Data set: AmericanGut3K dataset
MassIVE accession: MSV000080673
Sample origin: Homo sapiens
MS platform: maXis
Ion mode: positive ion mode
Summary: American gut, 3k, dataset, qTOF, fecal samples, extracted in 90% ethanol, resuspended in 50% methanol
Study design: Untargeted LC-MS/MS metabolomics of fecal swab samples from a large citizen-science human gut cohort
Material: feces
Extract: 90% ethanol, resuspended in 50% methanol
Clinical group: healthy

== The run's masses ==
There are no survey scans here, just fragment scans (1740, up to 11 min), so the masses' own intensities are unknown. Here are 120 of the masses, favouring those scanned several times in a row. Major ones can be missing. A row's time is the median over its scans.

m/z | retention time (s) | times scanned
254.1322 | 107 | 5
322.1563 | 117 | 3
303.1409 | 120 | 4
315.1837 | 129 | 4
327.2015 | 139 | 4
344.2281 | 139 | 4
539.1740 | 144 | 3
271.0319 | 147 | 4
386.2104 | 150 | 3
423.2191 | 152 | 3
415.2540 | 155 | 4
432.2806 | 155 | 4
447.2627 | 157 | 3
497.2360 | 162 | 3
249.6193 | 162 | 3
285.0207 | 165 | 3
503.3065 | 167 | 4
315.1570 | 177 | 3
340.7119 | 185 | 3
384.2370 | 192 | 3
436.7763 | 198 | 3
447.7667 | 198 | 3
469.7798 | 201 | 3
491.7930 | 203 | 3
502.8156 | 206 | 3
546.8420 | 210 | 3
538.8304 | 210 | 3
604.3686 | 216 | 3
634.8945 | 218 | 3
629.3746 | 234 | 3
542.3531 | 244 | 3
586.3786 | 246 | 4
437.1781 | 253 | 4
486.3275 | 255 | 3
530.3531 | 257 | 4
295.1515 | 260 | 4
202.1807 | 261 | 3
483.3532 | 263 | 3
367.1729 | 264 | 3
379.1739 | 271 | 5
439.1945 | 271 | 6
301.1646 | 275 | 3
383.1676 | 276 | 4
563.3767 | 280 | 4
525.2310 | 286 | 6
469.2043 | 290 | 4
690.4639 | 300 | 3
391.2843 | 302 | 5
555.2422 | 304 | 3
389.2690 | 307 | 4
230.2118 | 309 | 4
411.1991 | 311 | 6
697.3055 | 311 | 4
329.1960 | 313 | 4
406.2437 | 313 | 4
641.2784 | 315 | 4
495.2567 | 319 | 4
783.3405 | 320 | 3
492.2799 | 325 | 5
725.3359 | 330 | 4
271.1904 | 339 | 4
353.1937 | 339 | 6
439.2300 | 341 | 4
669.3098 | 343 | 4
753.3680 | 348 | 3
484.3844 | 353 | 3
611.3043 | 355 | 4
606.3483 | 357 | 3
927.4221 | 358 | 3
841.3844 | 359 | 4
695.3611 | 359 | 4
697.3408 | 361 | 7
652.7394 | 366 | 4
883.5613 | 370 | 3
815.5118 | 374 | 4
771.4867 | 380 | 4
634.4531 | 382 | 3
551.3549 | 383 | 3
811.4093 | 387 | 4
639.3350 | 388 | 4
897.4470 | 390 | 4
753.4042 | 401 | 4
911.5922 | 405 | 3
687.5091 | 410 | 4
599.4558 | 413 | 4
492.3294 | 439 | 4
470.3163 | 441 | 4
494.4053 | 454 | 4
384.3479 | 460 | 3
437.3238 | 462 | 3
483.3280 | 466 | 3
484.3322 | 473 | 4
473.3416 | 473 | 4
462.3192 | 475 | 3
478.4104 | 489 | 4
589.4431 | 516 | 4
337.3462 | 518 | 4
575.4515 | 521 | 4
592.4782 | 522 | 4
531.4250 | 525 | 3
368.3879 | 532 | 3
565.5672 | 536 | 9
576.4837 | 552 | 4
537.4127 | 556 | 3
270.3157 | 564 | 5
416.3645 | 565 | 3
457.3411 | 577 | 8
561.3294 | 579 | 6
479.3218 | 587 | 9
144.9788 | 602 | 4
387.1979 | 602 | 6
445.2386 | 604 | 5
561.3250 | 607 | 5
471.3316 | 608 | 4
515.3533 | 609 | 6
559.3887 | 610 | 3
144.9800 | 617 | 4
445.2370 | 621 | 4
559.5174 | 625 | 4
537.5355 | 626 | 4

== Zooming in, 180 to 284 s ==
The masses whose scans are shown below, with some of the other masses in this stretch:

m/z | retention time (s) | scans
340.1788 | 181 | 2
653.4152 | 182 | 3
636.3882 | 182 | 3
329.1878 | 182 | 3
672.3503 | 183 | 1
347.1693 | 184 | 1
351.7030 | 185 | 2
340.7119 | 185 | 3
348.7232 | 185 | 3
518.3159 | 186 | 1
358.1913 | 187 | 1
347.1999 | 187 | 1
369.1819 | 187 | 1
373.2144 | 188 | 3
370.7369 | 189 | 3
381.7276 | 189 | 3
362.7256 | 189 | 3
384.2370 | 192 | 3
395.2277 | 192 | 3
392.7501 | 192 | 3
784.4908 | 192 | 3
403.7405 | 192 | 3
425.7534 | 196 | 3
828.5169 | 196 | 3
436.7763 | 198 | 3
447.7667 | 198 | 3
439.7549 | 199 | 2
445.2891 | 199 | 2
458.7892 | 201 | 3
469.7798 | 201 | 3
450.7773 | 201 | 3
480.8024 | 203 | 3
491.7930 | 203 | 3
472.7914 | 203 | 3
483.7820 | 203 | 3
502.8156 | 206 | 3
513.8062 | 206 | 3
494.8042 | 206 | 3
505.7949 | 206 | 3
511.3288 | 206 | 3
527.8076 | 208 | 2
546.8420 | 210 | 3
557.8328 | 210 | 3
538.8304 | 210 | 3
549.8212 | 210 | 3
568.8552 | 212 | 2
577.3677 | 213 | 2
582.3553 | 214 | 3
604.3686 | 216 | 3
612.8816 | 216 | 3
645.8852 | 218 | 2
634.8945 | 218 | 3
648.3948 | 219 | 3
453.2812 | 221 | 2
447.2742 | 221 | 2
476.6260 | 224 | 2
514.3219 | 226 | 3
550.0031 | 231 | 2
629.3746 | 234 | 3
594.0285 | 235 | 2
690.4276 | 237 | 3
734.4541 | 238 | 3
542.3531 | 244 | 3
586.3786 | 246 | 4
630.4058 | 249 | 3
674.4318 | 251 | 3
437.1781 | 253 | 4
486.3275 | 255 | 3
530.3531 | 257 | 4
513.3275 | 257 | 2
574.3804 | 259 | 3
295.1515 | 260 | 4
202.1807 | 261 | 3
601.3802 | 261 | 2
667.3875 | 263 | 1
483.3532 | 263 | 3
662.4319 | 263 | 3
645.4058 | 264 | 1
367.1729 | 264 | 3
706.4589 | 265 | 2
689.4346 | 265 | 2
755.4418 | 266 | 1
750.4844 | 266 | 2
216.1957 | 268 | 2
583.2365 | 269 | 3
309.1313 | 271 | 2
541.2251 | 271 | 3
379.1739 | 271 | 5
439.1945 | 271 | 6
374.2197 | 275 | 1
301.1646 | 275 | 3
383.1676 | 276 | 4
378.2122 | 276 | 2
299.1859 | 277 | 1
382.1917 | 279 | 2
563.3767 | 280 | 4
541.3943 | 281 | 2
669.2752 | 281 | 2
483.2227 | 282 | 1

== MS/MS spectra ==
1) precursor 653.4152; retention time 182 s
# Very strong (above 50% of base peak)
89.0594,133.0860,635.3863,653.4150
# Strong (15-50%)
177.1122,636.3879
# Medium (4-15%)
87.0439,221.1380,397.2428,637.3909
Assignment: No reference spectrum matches. No formula scored well. Fragments with one fitting formula: 89.0594 C4H9O2+.

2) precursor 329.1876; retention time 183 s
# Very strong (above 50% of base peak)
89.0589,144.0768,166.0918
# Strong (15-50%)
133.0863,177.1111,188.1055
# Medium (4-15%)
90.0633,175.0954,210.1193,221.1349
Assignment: Best ion formula, uncertain: C19H25N2O3+. A better scan would help confirm this.
Fragment ions: 188.1055 C12H14NO+ loss of C7H11NO2

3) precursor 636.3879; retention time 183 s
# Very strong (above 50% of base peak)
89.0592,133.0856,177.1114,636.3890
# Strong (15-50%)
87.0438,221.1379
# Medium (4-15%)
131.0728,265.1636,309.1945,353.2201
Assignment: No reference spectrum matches. No formula scored well. Fragments with one fitting formula: 89.0592 C4H9O2+, 87.0438 C4H7O2+.

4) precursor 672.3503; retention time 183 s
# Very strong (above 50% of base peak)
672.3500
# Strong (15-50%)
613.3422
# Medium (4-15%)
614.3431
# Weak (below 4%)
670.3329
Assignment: Best ion formula, uncertain: C38H51NNaO8+.
Fragment ions: 613.3422 C38H47NO6+•; 672.3500 precursor

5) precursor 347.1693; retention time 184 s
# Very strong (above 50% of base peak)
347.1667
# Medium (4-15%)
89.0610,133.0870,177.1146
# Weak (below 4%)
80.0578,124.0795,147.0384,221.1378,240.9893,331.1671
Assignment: Best ion formula, uncertain: C16H27O8+. A better scan would help confirm this.

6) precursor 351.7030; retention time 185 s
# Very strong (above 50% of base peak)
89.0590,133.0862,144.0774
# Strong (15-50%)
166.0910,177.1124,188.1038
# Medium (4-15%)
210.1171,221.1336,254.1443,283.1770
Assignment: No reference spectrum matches. No formula scored well. Fragments with one fitting formula: 89.0590 C4H9O2+.

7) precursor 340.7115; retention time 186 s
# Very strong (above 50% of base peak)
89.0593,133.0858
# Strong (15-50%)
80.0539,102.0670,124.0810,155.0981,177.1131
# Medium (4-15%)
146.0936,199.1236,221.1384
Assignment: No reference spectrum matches. No formula scored well. Fragments with one fitting formula: 89.0593 C4H9O2+.

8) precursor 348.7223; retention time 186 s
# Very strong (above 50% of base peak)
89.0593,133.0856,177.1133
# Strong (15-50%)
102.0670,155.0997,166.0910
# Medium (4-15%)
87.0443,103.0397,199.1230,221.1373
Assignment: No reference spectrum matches. No formula scored well. Fragments with one fitting formula: 103.0397 C4H7O3+, 89.0593 C4H9O2+, 87.0443 C4H7O2+.

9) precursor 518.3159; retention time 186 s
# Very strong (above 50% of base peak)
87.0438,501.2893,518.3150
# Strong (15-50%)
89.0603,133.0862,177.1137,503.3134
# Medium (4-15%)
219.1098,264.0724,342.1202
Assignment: Best ion formula, uncertain: C22H48NO12+. A better scan would help confirm this.
Fragment ions: 87.0438 C4H7O2+; 89.0603 C4H9O2+; 264.0724 C9H14NO8+; 501.2893 C22H45O12+ loss of NH3; 518.3150 precursor
Possible structures (probability): NOCCOCCOCCOCCOCCOCCOCCOCCOCCOCCOCCO as [M+H]+, p=9%; CC(=O)OCCOCCOCCOCCOCCOCCOCCOCCOCCOCCO as [M+NH4]+ (in silico), p=3%; not listed, p=88%

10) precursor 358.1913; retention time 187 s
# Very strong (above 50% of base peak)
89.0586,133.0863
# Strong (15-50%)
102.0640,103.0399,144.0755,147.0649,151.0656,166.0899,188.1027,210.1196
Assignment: Reads as magnesium adduct ion (MgC10H30N4O8+).

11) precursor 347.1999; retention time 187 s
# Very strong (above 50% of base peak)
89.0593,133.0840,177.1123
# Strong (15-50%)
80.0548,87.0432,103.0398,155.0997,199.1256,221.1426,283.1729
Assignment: Reads as magnesium adduct ion (MgC18H31N2OS+).

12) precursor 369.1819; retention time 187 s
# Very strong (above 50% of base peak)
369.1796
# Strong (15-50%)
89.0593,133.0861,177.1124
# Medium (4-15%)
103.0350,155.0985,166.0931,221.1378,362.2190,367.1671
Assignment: C21H25N2O4+; most likely C21H24N2O4 as [M+H]+. No structure assigned. A better scan would help confirm this.

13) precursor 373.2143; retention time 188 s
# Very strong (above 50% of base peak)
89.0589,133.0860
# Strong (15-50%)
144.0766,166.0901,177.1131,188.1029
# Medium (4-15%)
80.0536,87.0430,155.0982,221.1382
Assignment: Reads as magnesium adduct ion (MgC11H33N4O8+).

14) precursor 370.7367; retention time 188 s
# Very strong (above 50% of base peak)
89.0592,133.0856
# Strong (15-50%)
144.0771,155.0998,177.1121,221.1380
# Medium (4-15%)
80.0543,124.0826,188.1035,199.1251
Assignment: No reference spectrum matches. No formula scored well. Fragments with one fitting formula: 89.0592 C4H9O2+.

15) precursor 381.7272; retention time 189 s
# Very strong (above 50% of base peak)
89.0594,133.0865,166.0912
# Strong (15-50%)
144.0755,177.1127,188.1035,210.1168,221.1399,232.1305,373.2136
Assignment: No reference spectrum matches. No formula scored well. Fragments with one fitting formula: 144.0755 C5H10N3O2+, 89.0594 C4H9O2+.

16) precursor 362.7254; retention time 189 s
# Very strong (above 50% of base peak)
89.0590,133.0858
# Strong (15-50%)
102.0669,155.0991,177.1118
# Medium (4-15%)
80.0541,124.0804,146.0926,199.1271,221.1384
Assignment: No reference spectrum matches. No formula scored well. Fragments with one fitting formula: 89.0590 C4H9O2+.

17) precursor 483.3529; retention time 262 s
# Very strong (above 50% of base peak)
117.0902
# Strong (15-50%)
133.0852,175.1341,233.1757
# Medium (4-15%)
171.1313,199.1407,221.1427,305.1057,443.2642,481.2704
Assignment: [M+H]+ of C24H50O9, probably PPG (8), CC(O)COC(C)COC(C)COC(C)COC(C)COC(C)COC(C)COC(C)CO. Likely class: Organooxygen compounds.
Fragment ions: 117.0902 C6H13O2+; 233.1757 C12H25O4+
Possible structures for C24H50O9 [M+H]+ (probability): PPG (8), CC(O)COC(C)COC(C)COC(C)COC(C)COC(C)COC(C)COC(C)CO, p=83%; CC(O)COC(C)COC(C)COC(C)COCC(C)OCC(C)OCC(C)OCC(C)O, p=5%; not listed, p=12%

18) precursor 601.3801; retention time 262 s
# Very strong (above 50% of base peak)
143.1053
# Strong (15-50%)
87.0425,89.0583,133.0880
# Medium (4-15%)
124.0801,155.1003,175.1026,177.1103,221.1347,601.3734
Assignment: Best ion formula, uncertain: C28H57O13+.

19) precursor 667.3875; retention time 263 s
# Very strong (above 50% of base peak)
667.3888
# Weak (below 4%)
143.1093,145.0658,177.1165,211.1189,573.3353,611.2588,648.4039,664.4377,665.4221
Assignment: The ion is C30H60NaO14+. Another ion of the same compound would help confirm this.

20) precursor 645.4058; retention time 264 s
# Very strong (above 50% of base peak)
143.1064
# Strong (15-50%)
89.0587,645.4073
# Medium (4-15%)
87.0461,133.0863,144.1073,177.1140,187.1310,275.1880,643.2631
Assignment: Best ion formula, uncertain: C30H61O14+.
Fragment ions: 89.0587 C4H9O2+; 143.1064 C8H15O2+; 645.4073 precursor
Possible structures for C30H60O14 [M+H]+ (probability): CCCCCC(=O)OCCOCCOCCOCCOCCOCCOCCOCCOCCOCCOCCOCCO, p=14%; not listed, p=86%

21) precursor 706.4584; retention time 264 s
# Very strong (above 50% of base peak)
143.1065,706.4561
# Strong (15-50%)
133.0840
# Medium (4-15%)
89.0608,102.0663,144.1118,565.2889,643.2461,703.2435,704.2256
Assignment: Best ion formula, uncertain: C32H68NO15+. A better scan would help confirm this.

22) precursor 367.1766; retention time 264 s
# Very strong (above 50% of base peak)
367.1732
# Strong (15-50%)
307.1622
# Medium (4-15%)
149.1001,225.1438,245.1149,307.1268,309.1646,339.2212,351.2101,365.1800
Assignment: Best ion formula, uncertain: C19H27O7+. A better scan would help confirm this.

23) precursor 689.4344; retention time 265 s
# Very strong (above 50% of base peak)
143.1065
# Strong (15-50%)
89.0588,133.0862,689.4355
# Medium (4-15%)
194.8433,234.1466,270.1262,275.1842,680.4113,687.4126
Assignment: Best ion formula, uncertain: C32H65O15+. Another ion of the same compound would help confirm this.
Fragment ions: 89.0588 C4H9O2+; 143.1065 C8H15O2+; 270.1262 C17H18O3+•; 275.1842 C14H27O5+; 689.4355 precursor

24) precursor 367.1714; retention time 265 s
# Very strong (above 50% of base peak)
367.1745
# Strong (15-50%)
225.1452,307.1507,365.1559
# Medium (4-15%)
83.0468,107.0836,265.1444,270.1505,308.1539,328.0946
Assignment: Best ion formula, uncertain: C17H28NaO7+. A better scan would help confirm this.

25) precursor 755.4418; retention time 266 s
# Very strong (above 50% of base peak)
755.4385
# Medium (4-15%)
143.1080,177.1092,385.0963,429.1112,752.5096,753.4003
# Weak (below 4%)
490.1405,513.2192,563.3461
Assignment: Best ion formula, uncertain: C34H68NaO16+. Another ion of the same compound would help confirm this.

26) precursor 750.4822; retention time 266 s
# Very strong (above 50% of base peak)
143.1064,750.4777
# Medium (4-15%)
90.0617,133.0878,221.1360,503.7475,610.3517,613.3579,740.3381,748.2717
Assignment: C34H72NO16+; most likely C34H68O16 as [M+NH4]+. No structure assigned. A better scan would help confirm this.
Fragment ions: 143.1064 C8H15O2+; 750.4777 precursor
Possible structures for C34H68O16 [M+NH4]+ (probability): CCCCCC(=O)OCCOCCOCCOCCOCCOCCOCCOCCOCCOCCOCCOCCOCCOCCO (in silico), p=16%; not listed, p=84%

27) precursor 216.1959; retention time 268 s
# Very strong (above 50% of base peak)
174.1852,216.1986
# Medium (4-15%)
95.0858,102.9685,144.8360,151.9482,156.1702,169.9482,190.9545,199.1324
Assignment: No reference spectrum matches. Tentative formulas, best first: C12H26NO2+ 0.12. Mass differences fit C2H2O to 174.1852. Fragments with one fitting formula: 174.1852 C10H24NO+.

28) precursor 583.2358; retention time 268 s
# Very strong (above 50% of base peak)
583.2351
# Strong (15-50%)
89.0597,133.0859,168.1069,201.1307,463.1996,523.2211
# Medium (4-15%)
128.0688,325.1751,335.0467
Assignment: Best ion formula, uncertain: C28H39O13+. A better scan would help confirm this.

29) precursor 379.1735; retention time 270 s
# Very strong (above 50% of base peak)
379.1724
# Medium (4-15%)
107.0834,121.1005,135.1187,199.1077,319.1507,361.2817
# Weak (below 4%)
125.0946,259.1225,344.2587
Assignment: The ion is C18H28NaO7+. A better scan would help confirm this.

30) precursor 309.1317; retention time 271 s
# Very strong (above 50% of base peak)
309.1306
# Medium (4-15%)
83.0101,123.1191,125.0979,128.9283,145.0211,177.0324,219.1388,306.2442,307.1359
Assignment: Best ion formula, uncertain: C14H22NaO6+. A better scan would help confirm this.

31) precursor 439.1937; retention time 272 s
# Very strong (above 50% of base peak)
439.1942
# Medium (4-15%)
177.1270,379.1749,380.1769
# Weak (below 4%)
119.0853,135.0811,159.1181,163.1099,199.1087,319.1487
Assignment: Best ion formula, uncertain: C20H32NaO9+.
Fragment ions: 119.0853 C9H11+; 135.0811 C9H11O+; 163.1099 C9H16NaO+; 177.1270 C12H17O+; 199.1087 C12H16NaO+; 379.1749 C20H27O7+; 439.1942 precursor

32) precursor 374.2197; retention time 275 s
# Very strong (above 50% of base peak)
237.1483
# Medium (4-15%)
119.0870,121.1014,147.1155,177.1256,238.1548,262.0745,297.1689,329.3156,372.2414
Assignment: Best ion formula, uncertain: C18H32NO7+. A better scan would help confirm this.
Fragment ions: 121.1014 C9H13+; 147.1155 C11H15+; 237.1483 C14H21O3+ loss of C4H11NO4; 238.1548 C14H22O3+•; 297.1689 C16H25O5+ loss of C2H7NO2

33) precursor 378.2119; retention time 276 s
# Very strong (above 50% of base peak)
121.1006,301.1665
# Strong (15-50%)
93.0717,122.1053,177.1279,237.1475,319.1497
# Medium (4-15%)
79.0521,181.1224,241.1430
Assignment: C17H32NO8+; most likely C17H28O8 as [M+NH4]+. No structure assigned.
Fragment ions: 121.1006 C9H13+; 177.1279 C12H17O+; 181.1224 C11H17O2+ loss of C6H15NO6; 237.1475 C14H21O3+; 241.1430 C13H21O4+ loss of C4H11NO4

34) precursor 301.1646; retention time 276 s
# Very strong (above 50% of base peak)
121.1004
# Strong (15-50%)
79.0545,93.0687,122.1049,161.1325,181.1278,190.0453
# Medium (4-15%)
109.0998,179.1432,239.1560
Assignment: Best ion formula, uncertain: C15H25O6+.
Fragment ions: 79.0545 C6H7+; 93.0687 C7H9+; 121.1004 C9H13+ loss of C6H12O6; 161.1325 C12H17+ loss of C3H8O6; 179.1432 C12H19O+ loss of C3H6O5

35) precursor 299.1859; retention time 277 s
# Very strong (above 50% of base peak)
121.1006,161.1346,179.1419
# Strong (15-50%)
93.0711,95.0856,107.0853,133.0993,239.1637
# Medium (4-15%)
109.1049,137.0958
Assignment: The ion is C16H27O5+. A better scan would help confirm this.
Fragment ions: 95.0856 C7H11+; 107.0853 C8H11+ loss of C8H16O5; 121.1006 C9H13+ loss of C7H14O5; 137.0958 C9H13O+ loss of C7H14O4; 179.1419 C12H19O+ loss of C4H8O4; 239.1637 C14H23O3+ loss of C2H4O2
Possible structures for C16H26O5 [M+H]+ (probability): CC(=O)OCCCC(=O)C1(C)CC(OC(C)=O)CC1(C)C, p=16%; COC1OC(OC(C)=O)C23OCCC2C(C)CCC3C1C, p=15%; CC(=O)OCCCC12OC1(C)CC(OC(C)=O)CC2(C)C, p=6%; not listed, p=63%

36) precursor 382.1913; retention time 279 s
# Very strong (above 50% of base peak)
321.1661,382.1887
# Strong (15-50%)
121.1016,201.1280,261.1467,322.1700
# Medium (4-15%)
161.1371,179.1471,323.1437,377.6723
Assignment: Best ion formula, uncertain: C18H30NaO7+. The selected precursor is its M+1 isotope peak.

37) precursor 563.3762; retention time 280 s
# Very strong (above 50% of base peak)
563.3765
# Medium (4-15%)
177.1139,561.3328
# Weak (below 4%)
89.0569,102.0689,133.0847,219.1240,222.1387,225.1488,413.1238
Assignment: The ion is C27H56NaO10+. Another ion of the same compound would help confirm this.

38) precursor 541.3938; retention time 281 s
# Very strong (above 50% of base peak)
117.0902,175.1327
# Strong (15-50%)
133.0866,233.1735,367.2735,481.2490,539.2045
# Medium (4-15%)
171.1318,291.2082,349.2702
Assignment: [M+H]+ of C27H56O10, probably PPG (9), CC(O)COC(C)COC(C)COC(C)COC(C)COC(C)COC(C)COC(C)COC(C)CO. Likely class: Organooxygen compounds.
Fragment ions: 117.0902 C6H13O2+; 175.1327 C9H19O3+; 233.1735 C12H25O4+
Possible structures for C27H56O10 [M+H]+ (probability): PPG (9), CC(O)COC(C)COC(C)COC(C)COC(C)COC(C)COC(C)COC(C)COC(C)CO, p=83%; not listed, p=17%

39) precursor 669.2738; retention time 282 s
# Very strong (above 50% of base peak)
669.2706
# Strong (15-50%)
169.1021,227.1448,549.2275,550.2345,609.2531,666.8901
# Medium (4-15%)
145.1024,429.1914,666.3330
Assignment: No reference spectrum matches. No formula scored well. Mass differences fit C2H4O2 to 609.2531.

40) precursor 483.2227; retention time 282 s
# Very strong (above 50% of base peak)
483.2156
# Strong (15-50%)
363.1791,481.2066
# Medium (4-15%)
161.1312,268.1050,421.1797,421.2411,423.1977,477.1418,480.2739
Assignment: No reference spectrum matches. No formula scored well.

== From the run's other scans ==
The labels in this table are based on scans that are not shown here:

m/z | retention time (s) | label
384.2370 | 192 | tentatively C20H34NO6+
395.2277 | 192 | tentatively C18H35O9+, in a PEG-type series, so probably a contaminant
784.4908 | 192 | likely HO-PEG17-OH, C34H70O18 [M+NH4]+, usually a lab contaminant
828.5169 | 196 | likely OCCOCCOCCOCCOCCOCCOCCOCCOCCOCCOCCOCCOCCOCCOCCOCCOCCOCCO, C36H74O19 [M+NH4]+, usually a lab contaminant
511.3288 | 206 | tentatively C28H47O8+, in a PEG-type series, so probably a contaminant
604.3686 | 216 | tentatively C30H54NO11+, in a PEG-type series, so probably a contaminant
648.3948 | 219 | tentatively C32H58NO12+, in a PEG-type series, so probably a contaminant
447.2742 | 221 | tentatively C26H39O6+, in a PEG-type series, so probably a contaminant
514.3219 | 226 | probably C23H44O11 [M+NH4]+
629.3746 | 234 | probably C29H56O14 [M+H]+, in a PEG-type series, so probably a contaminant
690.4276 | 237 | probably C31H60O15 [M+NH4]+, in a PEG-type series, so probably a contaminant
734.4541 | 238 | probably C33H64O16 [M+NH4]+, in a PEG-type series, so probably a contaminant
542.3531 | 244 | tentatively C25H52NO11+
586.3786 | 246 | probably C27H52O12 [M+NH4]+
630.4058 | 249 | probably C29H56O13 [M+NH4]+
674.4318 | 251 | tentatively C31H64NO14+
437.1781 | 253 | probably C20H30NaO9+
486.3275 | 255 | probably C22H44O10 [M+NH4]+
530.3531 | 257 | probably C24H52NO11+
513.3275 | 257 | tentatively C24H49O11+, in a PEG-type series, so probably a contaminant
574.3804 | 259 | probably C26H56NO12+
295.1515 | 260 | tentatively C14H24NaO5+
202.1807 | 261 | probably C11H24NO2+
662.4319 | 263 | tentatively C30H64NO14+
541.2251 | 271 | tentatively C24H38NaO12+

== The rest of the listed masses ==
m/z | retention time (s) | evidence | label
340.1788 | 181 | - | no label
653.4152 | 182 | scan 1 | no label
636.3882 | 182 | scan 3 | no label
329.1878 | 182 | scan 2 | tentatively C19H25N2O3+
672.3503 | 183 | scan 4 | tentatively C38H51NNaO8+
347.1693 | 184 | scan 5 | tentatively C16H27O8+
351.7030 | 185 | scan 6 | no label
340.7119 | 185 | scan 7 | no label
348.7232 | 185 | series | likely a PEG-type polymer or detergent, one of a series with steps of C2H4O
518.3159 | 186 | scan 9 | tentatively C22H48NO12+
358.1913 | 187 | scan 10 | probably a magnesium adduct ion
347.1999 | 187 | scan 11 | probably a magnesium adduct ion, in a PEG-type series, so probably a contaminant
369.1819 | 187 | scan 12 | probably C21H24N2O4 [M+H]+
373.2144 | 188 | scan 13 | probably a magnesium adduct ion, in a PEG-type series, so probably a contaminant
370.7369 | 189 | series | likely a PEG-type polymer or detergent, one of a series with steps of C2H4O
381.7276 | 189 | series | likely a PEG-type polymer or detergent, one of a series with steps of C2H4O
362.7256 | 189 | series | likely a PEG-type polymer or detergent, one of a series with steps of C2H4O
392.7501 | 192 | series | likely a PEG-type polymer or detergent, one of a series with steps of C2H4O
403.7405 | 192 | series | likely a PEG-type polymer or detergent, one of a series with steps of C2H4O
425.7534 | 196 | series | likely a PEG-type polymer or detergent, one of a series with steps of C2H4O
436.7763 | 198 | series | likely a PEG-type polymer or detergent, one of a series with steps of C2H4O
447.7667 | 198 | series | likely a PEG-type polymer or detergent, one of a series with steps of C2H4O
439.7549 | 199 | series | likely a PEG-type polymer or detergent, one of a series with steps of C2H4O
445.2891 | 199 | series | likely a PEG-type polymer or detergent, one of a series with steps of C2H4O
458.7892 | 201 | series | likely a PEG-type polymer or detergent, one of a series with steps of C2H4O
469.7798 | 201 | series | likely a PEG-type polymer or detergent, one of a series with steps of C2H4O
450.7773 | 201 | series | likely a PEG-type polymer or detergent, one of a series with steps of C2H4O
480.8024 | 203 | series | likely a PEG-type polymer or detergent, one of a series with steps of C2H4O
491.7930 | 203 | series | likely a PEG-type polymer or detergent, one of a series with steps of C2H4O
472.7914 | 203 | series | likely a PEG-type polymer or detergent, one of a series with steps of C2H4O
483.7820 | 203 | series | likely a PEG-type polymer or detergent, one of a series with steps of C2H4O
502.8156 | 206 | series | likely a PEG-type polymer or detergent, one of a series with steps of C2H4O
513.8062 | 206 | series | likely a PEG-type polymer or detergent, one of a series with steps of C2H4O
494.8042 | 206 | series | likely a PEG-type polymer or detergent, one of a series with steps of C2H4O
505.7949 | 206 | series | likely a PEG-type polymer or detergent, one of a series with steps of C2H4O
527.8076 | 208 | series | likely a PEG-type polymer or detergent, one of a series with steps of C2H4O
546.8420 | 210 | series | likely a PEG-type polymer or detergent, one of a series with steps of C2H4O
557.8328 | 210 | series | likely a PEG-type polymer or detergent, one of a series with steps of C2H4O
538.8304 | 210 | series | likely a PEG-type polymer or detergent, one of a series with steps of C2H4O
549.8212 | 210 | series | likely a PEG-type polymer or detergent, one of a series with steps of C2H4O
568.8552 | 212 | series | likely a PEG-type polymer or detergent, one of a series with steps of C2H4O
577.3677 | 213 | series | likely a PEG-type polymer or detergent, one of a series with steps of C2H4O
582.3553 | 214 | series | likely a PEG-type polymer or detergent, one of a series with steps of C2H4O
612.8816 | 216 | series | likely a PEG-type polymer or detergent, one of a series with steps of C2H4O
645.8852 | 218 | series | likely a PEG-type polymer or detergent, one of a series with steps of C2H4O
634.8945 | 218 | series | likely a PEG-type polymer or detergent, one of a series with steps of C2H4O
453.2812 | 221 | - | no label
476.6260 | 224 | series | likely a PEG-type polymer or detergent, one of a series with steps of C2H4O
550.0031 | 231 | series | likely a PEG-type polymer or detergent, one of a series with steps of C2H4O
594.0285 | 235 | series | likely a PEG-type polymer or detergent, one of a series with steps of C2H4O
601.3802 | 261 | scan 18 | tentatively C28H57O13+, in a PEG-type series, so probably a contaminant
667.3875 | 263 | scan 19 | probably C30H60NaO14+
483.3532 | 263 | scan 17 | likely PPG (8), C24H50O9 [M+H]+, usually a lab contaminant
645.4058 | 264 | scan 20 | tentatively C30H61O14+, in a PEG-type series, so probably a contaminant
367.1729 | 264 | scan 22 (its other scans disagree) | tentatively C19H27O7+
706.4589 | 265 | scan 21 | tentatively C32H68NO15+
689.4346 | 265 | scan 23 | tentatively C32H65O15+, in a PEG-type series, so probably a contaminant
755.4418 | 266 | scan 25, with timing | probably [M+Na]+ of the molecule that gives 750.4844 (C34H68O16)
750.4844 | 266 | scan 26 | probably C34H68O16 [M+NH4]+
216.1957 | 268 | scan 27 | no label
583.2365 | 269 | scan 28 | tentatively C28H39O13+
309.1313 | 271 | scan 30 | tentatively C14H22NaO6+
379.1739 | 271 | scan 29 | probably C18H28NaO7+
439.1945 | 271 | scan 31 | tentatively C20H32NaO9+
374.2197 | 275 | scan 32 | tentatively C18H32NO7+
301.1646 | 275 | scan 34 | tentatively C15H25O6+
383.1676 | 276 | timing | probably [M+Na]+ of the molecule that gives 378.2122 (C17H28O8)
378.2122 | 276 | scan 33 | probably C17H28O8 [M+NH4]+
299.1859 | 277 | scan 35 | probably C16H27O5+
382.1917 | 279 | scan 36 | perhaps an isotope peak of C18H30NaO7+
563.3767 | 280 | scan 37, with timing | probably [M+Na]+ of the molecule that gives 541.3943 (likely PPG (9)), usually a lab contaminant
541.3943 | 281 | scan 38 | likely PPG (9), C27H56O10 [M+H]+, usually a lab contaminant
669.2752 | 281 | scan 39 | no label
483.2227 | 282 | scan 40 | no label

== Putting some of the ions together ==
- At 266 s, 2 masses probably come from one molecule, C34H68O16: 750.4844 [M+NH4]+ and 755.4418 [M+Na]+.
- At 276 s, 2 masses probably come from one molecule, C17H28O8: 378.2122 [M+NH4]+ and 383.1676 [M+Na]+.
- At 281 s, 2 masses probably come from one molecule, likely PPG (9) (C27H56O10), usually a lab contaminant: 541.3943 [M+H]+ and 563.3767 [M+Na]+.